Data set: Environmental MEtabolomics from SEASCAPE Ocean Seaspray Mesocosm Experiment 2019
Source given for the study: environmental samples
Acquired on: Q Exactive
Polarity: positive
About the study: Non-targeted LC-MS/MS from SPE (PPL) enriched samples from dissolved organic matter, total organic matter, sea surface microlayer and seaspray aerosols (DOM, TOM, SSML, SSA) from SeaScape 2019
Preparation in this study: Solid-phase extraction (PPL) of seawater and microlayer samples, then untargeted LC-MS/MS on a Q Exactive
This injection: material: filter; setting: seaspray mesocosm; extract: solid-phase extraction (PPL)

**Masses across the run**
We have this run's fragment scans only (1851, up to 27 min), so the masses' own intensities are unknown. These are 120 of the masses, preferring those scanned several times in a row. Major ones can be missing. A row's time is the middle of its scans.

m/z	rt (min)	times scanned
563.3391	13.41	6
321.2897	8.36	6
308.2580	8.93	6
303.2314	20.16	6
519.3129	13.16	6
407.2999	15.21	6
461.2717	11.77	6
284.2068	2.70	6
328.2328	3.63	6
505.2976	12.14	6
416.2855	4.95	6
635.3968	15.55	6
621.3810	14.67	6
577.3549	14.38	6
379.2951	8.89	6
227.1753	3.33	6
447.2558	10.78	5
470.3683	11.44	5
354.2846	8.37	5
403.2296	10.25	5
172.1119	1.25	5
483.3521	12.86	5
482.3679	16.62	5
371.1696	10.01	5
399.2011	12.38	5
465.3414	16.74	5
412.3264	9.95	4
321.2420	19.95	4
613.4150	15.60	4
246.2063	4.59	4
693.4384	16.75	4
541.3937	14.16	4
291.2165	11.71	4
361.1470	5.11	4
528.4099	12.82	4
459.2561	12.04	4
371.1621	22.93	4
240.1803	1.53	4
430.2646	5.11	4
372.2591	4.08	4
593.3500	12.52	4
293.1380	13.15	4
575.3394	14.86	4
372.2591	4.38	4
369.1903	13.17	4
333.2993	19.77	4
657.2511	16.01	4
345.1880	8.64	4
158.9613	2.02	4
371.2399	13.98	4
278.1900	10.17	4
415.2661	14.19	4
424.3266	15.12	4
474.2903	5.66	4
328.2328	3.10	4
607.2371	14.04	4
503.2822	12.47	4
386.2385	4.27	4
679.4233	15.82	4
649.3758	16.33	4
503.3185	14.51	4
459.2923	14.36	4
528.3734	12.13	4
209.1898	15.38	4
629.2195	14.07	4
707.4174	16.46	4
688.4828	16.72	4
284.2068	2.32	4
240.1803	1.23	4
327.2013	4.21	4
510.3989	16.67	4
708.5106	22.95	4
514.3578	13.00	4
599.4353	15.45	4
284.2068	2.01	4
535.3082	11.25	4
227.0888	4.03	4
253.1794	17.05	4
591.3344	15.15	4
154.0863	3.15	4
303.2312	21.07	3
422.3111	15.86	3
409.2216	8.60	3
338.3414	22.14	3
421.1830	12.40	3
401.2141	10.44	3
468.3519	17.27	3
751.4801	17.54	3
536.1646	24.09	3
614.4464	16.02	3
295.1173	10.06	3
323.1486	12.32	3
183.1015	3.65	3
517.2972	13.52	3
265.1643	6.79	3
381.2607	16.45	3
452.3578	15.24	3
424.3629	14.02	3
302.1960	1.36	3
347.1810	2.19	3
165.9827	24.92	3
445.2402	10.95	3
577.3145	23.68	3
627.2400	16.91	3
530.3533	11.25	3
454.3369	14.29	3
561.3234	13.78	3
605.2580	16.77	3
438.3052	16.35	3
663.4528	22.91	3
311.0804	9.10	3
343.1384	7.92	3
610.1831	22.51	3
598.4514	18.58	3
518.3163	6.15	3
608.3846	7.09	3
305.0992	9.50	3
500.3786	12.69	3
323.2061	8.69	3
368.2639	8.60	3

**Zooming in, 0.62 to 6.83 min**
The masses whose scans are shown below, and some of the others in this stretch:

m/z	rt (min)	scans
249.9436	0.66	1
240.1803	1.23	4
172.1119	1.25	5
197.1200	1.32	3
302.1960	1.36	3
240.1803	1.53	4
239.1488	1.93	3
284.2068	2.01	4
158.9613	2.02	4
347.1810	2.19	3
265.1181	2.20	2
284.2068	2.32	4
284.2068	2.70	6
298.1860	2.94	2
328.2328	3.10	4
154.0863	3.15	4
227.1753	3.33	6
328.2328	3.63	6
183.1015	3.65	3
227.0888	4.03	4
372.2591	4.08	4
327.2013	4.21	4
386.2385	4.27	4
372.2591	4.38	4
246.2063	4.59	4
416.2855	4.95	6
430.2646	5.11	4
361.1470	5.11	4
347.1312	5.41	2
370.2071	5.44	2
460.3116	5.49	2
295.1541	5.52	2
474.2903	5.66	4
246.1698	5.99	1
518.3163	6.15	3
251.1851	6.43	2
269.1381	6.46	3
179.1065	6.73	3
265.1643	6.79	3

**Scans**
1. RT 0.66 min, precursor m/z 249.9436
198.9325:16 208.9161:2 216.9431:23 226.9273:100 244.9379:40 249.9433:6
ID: Likely inorganic or metal-containing ion.

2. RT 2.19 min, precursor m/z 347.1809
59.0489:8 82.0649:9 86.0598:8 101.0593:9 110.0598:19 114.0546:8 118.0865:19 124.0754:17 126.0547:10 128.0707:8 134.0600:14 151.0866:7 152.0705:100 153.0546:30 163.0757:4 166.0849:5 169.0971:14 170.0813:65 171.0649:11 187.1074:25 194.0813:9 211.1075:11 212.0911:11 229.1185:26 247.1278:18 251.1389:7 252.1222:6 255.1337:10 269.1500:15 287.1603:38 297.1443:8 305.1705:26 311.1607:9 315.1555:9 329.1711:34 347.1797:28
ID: Tentative composition C15H27N2O7+.
Annotated peaks: 59.0489 C3H7O+; 82.0649 C5H8N+; 86.0598 C4H8NO+; 101.0593 C5H9O2+; 110.0598 C6H8NO+; 114.0546 C5H8NO2+; 118.0865 C5H12NO2+; 124.0754 C7H10NO+; 126.0547 C6H8NO2+; 128.0707 C6H10NO2+; 134.0600 C8H8NO+; 151.0866 C8H11N2O+; 152.0705 C8H10NO2+; 153.0546 C8H9O3+; 163.0757 C10H11O2+; 169.0971 C8H13N2O2+; 170.0813 C8H12NO3+; 171.0649 C8H11O4+; 187.1074 C8H15N2O3+; 211.1075 C10H15N2O3+; 212.0911 C10H14NO4+; 229.1185 C10H17N2O4+; 247.1278 C10H19N2O5+; 251.1389 C13H19N2O3+; 252.1222 C13H18NO4+; 255.1337 C12H19N2O4+ loss of C3H8O3; 269.1500 C13H21N2O4+ loss of C2H6O3; 287.1603 C13H23N2O5+ loss of C2H4O2; 297.1443 C14H21N2O5+; 305.1705 C13H25N2O6+ loss of C2H2O; 315.1555 C14H23N2O6+ loss of CH4O; 329.1711 C15H25N2O6+ loss of H2O; 347.1797 precursor

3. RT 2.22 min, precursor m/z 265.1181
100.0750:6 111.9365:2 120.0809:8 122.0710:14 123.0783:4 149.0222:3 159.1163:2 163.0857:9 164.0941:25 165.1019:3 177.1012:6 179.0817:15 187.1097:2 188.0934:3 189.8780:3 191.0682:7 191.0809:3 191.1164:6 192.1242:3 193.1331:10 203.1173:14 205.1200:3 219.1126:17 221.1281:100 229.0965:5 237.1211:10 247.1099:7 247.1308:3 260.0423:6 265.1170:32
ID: Likely formula C13H16N2O4 ([M+H]+, ion C13H17N2O4+).
Annotated peaks: 100.0750 C5H10NO+; 120.0809 C8H10N+; 163.0857 C9H11N2O+; 164.0941 C9H12N2O+•; 177.1012 C10H13N2O+ loss of C3H4O3; 179.0817 C9H11N2O2+ loss of C4H6O2; 193.1331 C11H17N2O+ loss of C2O3; 203.1173 C12H15N2O+ loss of CH2O3; 219.1126 C12H15N2O2+ loss of CH2O2; 221.1281 C12H17N2O2+ loss of CO2; 229.0965 C13H13N2O2+ loss of 2 H2O; 265.1170 precursor

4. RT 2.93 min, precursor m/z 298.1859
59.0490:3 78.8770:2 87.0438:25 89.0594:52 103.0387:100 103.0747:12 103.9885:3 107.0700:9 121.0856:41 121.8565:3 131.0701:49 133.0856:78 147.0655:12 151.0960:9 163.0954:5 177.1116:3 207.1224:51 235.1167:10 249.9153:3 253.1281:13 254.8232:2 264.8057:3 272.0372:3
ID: Likely formula C12H24O7 ([M+NH4]+, ion C12H28NO7+). Likely class: Carboxylic acids and derivatives.
Annotated peaks: 87.0438 C4H7O2+; 89.0594 C4H9O2+; 103.0387 C4H7O3+; 103.0747 C5H11O2+; 107.0700 C4H11O3+; 121.0856 C5H13O3+; 131.0701 C6H11O3+; 133.0856 C6H13O3+; 147.0655 C6H11O4+; 151.0960 C6H15O4+; 163.0954 C7H15O4+; 207.1224 C9H19O5+ loss of C3H9NO2; 235.1167 C10H19O6+; 253.1281 C10H21O7+ loss of C2H7N
Ranked candidates for C12H24O7 [M+NH4]+: CCOC(=O)COCCOCCOCCOCCO: 0.48; none of these: 0.52

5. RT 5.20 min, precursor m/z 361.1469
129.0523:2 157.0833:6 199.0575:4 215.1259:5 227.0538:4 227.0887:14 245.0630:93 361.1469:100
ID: Likely formula C14H26O9 ([M+Na]+, ion C14H26NaO9+).
Annotated peaks: 157.0833 C6H14NaO3+; 199.0575 C7H12NaO5+; 215.1259 C9H20NaO4+; 227.0887 C9H16NaO5+; 245.0630 C8H14NaO7+; 361.1469 precursor

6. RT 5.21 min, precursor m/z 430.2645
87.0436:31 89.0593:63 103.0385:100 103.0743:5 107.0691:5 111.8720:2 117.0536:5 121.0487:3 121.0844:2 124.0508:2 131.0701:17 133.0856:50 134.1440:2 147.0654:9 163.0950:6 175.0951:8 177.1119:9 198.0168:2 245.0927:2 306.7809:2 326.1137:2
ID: [M+NH4]+ of C18H36O10; best candidate, uncertain: CCOC(=O)COCCOCCOCCOCCOCCOCCOCCO. Likely class: Carboxylic acids and derivatives.
Annotated peaks: 87.0436 C4H7O2+; 89.0593 C4H9O2+; 103.0385 C4H7O3+; 103.0743 C5H11O2+; 107.0691 C4H11O3+; 117.0536 C5H9O3+; 131.0701 C6H11O3+; 133.0856 C6H13O3+; 147.0654 C6H11O4+; 177.1119 C8H17O4+
Ranked candidates for C18H36O10 [M+NH4]+: CCOC(=O)COCCOCCOCCOCCOCCOCCOCCO: 0.70; COC(=O)CCOCCOCCOCCOCCOCCOCCOCCO: 0.05; none of these: 0.25

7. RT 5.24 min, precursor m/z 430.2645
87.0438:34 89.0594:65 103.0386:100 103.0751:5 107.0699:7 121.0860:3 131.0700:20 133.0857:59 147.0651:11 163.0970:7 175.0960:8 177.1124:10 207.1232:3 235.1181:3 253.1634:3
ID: [M+NH4]+ of C18H36O10; best candidate, uncertain: CCOC(=O)COCCOCCOCCOCCOCCOCCOCCO. Likely class: Carboxylic acids and derivatives.
Annotated peaks: 87.0438 C4H7O2+; 89.0594 C4H9O2+; 103.0386 C4H7O3+; 103.0751 C5H11O2+; 107.0699 C4H11O3+; 131.0700 C6H11O3+; 133.0857 C6H13O3+; 147.0651 C6H11O4+; 163.0970 C7H15O4+; 175.0960 C8H15O4+; 177.1124 C8H17O4+
Ranked candidates for C18H36O10 [M+NH4]+: CCOC(=O)COCCOCCOCCOCCOCCOCCOCCO: 0.70; COC(=O)CCOCCOCCOCCOCCOCCOCCOCCO: 0.05; none of these: 0.25

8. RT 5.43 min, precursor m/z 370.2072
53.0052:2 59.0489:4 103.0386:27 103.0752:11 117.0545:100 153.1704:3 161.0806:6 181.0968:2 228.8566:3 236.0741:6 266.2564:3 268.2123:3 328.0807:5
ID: Likely formula C15H28O9 ([M+NH4]+, ion C15H32NO9+). Likely class: Carboxylic acids and derivatives. A better scan would help confirm this.
Annotated peaks: 59.0489 C3H7O+; 103.0386 C4H7O3+; 103.0752 C5H11O2+; 117.0545 C5H9O3+; 161.0806 C7H13O4+
Ranked candidates for C15H28O9 [M+NH4]+: COC(=O)CCOCCOCCOCCOCCOCCC(=O)O: 0.16; COC(=O)CCOCCOCCOCCOCCOCC(=O)OC: 0.08; CCOC(=O)COCCOCCOCCOCCOCC(=O)OC (in silico): 0.08; COC(=O)COCCOCCOCCOCCOCCOC(C)=O: 0.04; none of these: 0.64

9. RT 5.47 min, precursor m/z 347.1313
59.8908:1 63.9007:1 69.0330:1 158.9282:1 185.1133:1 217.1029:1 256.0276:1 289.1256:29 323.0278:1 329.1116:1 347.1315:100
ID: Likely formula C13H24O9 ([M+Na]+, ion C13H24NaO9+). A better scan would help confirm this.
Annotated peaks: 289.1256 C11H22NaO7+ loss of C2H2O2; 347.1315 precursor
Ranked candidates for C13H24O9 [M+Na]+: COC(=O)COCCOCCOCCOCCOCC(=O)O: 0.39; none of these: 0.61

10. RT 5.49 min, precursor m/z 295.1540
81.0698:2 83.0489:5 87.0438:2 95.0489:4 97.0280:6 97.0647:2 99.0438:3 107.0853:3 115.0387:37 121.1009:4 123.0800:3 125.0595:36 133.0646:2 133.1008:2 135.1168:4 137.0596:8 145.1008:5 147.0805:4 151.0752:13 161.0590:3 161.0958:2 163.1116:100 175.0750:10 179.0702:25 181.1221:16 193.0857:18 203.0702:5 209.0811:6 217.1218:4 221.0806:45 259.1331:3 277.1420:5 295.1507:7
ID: Likely formula C16H22O5 ([M+H]+, ion C16H23O5+).
Annotated peaks: 83.0489 C5H7O+; 97.0280 C5H5O2+; 115.0387 C5H7O3+; 121.1009 C9H13+; 125.0595 C7H9O2+; 135.1168 C10H15+; 137.0596 C8H9O2+; 145.1008 C11H13+; 151.0752 C9H11O2+; 163.1116 C11H15O+; 175.0750 C11H11O2+; 179.0702 C10H11O3+; 181.1221 C11H17O2+; 193.0857 C11H13O3+; 209.0811 C11H13O4+ loss of C5H10O; 217.1218 C14H17O2+ loss of C2H6O3; 221.0806 C12H13O4+ loss of C4H10O; 277.1420 C16H21O4+ loss of H2O; 295.1507 precursor

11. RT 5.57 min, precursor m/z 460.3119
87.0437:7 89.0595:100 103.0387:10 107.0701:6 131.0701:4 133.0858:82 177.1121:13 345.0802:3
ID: [M+NH4]+ of C20H42O10; best candidate, uncertain: PEG-10EO, CCOCCOCCOCCOCCOCCOCCOCCOCCOCCO. Likely class: Organooxygen compounds.
Annotated peaks: 87.0437 C4H7O2+; 89.0595 C4H9O2+; 103.0387 C4H7O3+; 107.0701 C4H11O3+; 133.0858 C6H13O3+; 177.1121 C8H17O4+
Ranked candidates for C20H42O10 [M+NH4]+: PEG-10EO, CCOCCOCCOCCOCCOCCOCCOCCOCCOCCO: 0.53; none of these: 0.47

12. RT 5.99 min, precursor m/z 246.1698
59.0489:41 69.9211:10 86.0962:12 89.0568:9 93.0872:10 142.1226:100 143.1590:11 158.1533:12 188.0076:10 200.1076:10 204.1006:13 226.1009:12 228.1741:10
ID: Tentative composition C12H24NO4+.
Annotated peaks: 59.0489 C3H7O+; 86.0962 C5H12N+; 142.1226 C8H16NO+; 158.1533 C9H20NO+ loss of C3H4O3

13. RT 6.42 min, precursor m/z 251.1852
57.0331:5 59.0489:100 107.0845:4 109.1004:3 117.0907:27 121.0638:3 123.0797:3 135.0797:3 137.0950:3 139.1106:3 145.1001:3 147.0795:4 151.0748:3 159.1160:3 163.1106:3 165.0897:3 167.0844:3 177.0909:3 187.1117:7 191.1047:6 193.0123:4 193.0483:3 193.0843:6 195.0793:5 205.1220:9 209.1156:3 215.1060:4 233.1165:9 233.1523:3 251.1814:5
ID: [M+H]+ of C12H26O5; best candidate, uncertain: Tetrapropylene glycol, CC(O)COC(C)COC(C)COC(C)CO. Likely class: Organooxygen compounds.
Annotated peaks: 57.0331 C3H5O+; 59.0489 C3H7O+; 117.0907 C6H13O2+
Ranked candidates for C12H26O5 [M+H]+: Tetrapropylene glycol, CC(O)COC(C)COC(C)COC(C)CO: 0.56; CC(O)COC(C)COCC(C)OCC(C)O: 0.05; none of these: 0.39

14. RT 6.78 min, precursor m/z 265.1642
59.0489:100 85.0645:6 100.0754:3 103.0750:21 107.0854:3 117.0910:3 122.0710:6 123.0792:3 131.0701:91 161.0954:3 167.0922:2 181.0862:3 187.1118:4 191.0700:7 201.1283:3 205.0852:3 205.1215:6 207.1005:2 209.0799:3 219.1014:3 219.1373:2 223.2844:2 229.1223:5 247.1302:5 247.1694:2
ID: Likely formula C12H24O6 ([M+H]+, ion C12H25O6+).
Annotated peaks: 59.0489 C3H7O+; 85.0645 C5H9O+; 103.0750 C5H11O2+; 131.0701 C6H11O3+

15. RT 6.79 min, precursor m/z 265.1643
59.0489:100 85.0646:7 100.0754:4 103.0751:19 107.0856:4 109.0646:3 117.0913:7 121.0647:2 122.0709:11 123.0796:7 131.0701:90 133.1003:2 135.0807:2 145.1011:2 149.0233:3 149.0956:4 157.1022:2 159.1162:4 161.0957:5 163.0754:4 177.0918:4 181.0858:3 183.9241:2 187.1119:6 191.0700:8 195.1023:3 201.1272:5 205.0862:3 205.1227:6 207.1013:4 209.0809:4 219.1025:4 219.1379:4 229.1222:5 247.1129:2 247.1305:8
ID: Tentative composition C12H25O6+.
Annotated peaks: 59.0489 C3H7O+; 85.0646 C5H9O+; 103.0751 C5H11O2+; 117.0913 C6H13O2+; 123.0796 C8H11O+; 131.0701 C6H11O3+; 161.0957 C11H13O+; 163.0754 C10H11O2+
Ranked candidates for C12H24O6 [M+H]+: 18-Crown-6, C1COCCOCCOCCOCCOCCO1: 0.19; none of these: 0.81

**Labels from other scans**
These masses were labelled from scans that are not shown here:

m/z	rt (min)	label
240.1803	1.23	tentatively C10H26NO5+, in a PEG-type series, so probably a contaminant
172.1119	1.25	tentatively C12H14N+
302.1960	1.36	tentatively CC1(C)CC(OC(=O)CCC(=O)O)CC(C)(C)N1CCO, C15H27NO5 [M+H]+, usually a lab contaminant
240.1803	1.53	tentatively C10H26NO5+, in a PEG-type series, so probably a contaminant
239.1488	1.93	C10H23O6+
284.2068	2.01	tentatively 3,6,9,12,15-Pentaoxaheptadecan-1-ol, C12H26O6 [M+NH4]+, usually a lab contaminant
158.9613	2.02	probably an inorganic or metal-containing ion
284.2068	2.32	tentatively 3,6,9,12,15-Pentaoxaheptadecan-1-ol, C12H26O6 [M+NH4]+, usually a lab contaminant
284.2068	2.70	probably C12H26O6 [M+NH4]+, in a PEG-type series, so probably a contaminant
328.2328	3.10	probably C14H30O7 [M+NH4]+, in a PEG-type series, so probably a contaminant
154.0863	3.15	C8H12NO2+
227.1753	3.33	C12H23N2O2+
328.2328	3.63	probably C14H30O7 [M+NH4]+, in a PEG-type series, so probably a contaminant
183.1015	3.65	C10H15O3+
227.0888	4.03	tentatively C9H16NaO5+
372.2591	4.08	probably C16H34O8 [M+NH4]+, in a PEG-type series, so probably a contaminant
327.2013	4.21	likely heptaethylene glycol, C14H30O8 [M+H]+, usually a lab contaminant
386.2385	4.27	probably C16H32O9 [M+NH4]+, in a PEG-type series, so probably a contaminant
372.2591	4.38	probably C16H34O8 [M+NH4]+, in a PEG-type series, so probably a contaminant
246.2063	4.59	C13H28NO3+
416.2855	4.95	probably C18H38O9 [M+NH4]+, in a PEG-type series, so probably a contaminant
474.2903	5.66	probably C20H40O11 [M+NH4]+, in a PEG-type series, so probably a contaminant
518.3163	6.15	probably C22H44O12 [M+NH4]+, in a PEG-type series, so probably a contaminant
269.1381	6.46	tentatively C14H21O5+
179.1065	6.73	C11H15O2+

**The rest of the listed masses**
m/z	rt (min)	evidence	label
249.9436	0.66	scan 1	probably an inorganic or metal-containing ion
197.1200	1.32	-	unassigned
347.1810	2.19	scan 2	tentatively C15H27N2O7+
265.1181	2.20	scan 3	probably C13H16N2O4 [M+H]+
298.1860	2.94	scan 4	probably C12H24O7 [M+NH4]+, in a PEG-type series, so probably a contaminant
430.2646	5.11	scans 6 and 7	tentatively CCOC(=O)COCCOCCOCCOCCOCCOCCOCCO, C18H36O10 [M+NH4]+, usually a lab contaminant
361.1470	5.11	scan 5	probably C14H26O9 [M+Na]+
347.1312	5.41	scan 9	probably C13H24O9 [M+Na]+
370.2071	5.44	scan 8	probably C15H28O9 [M+NH4]+
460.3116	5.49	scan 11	tentatively PEG-10EO, C20H42O10 [M+NH4]+, usually a lab contaminant
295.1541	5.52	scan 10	probably C16H22O5 [M+H]+
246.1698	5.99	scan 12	tentatively C12H24NO4+
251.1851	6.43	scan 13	tentatively Tetrapropylene glycol, C12H26O5 [M+H]+, usually a lab contaminant
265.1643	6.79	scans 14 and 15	probably C12H24O6 [M+H]+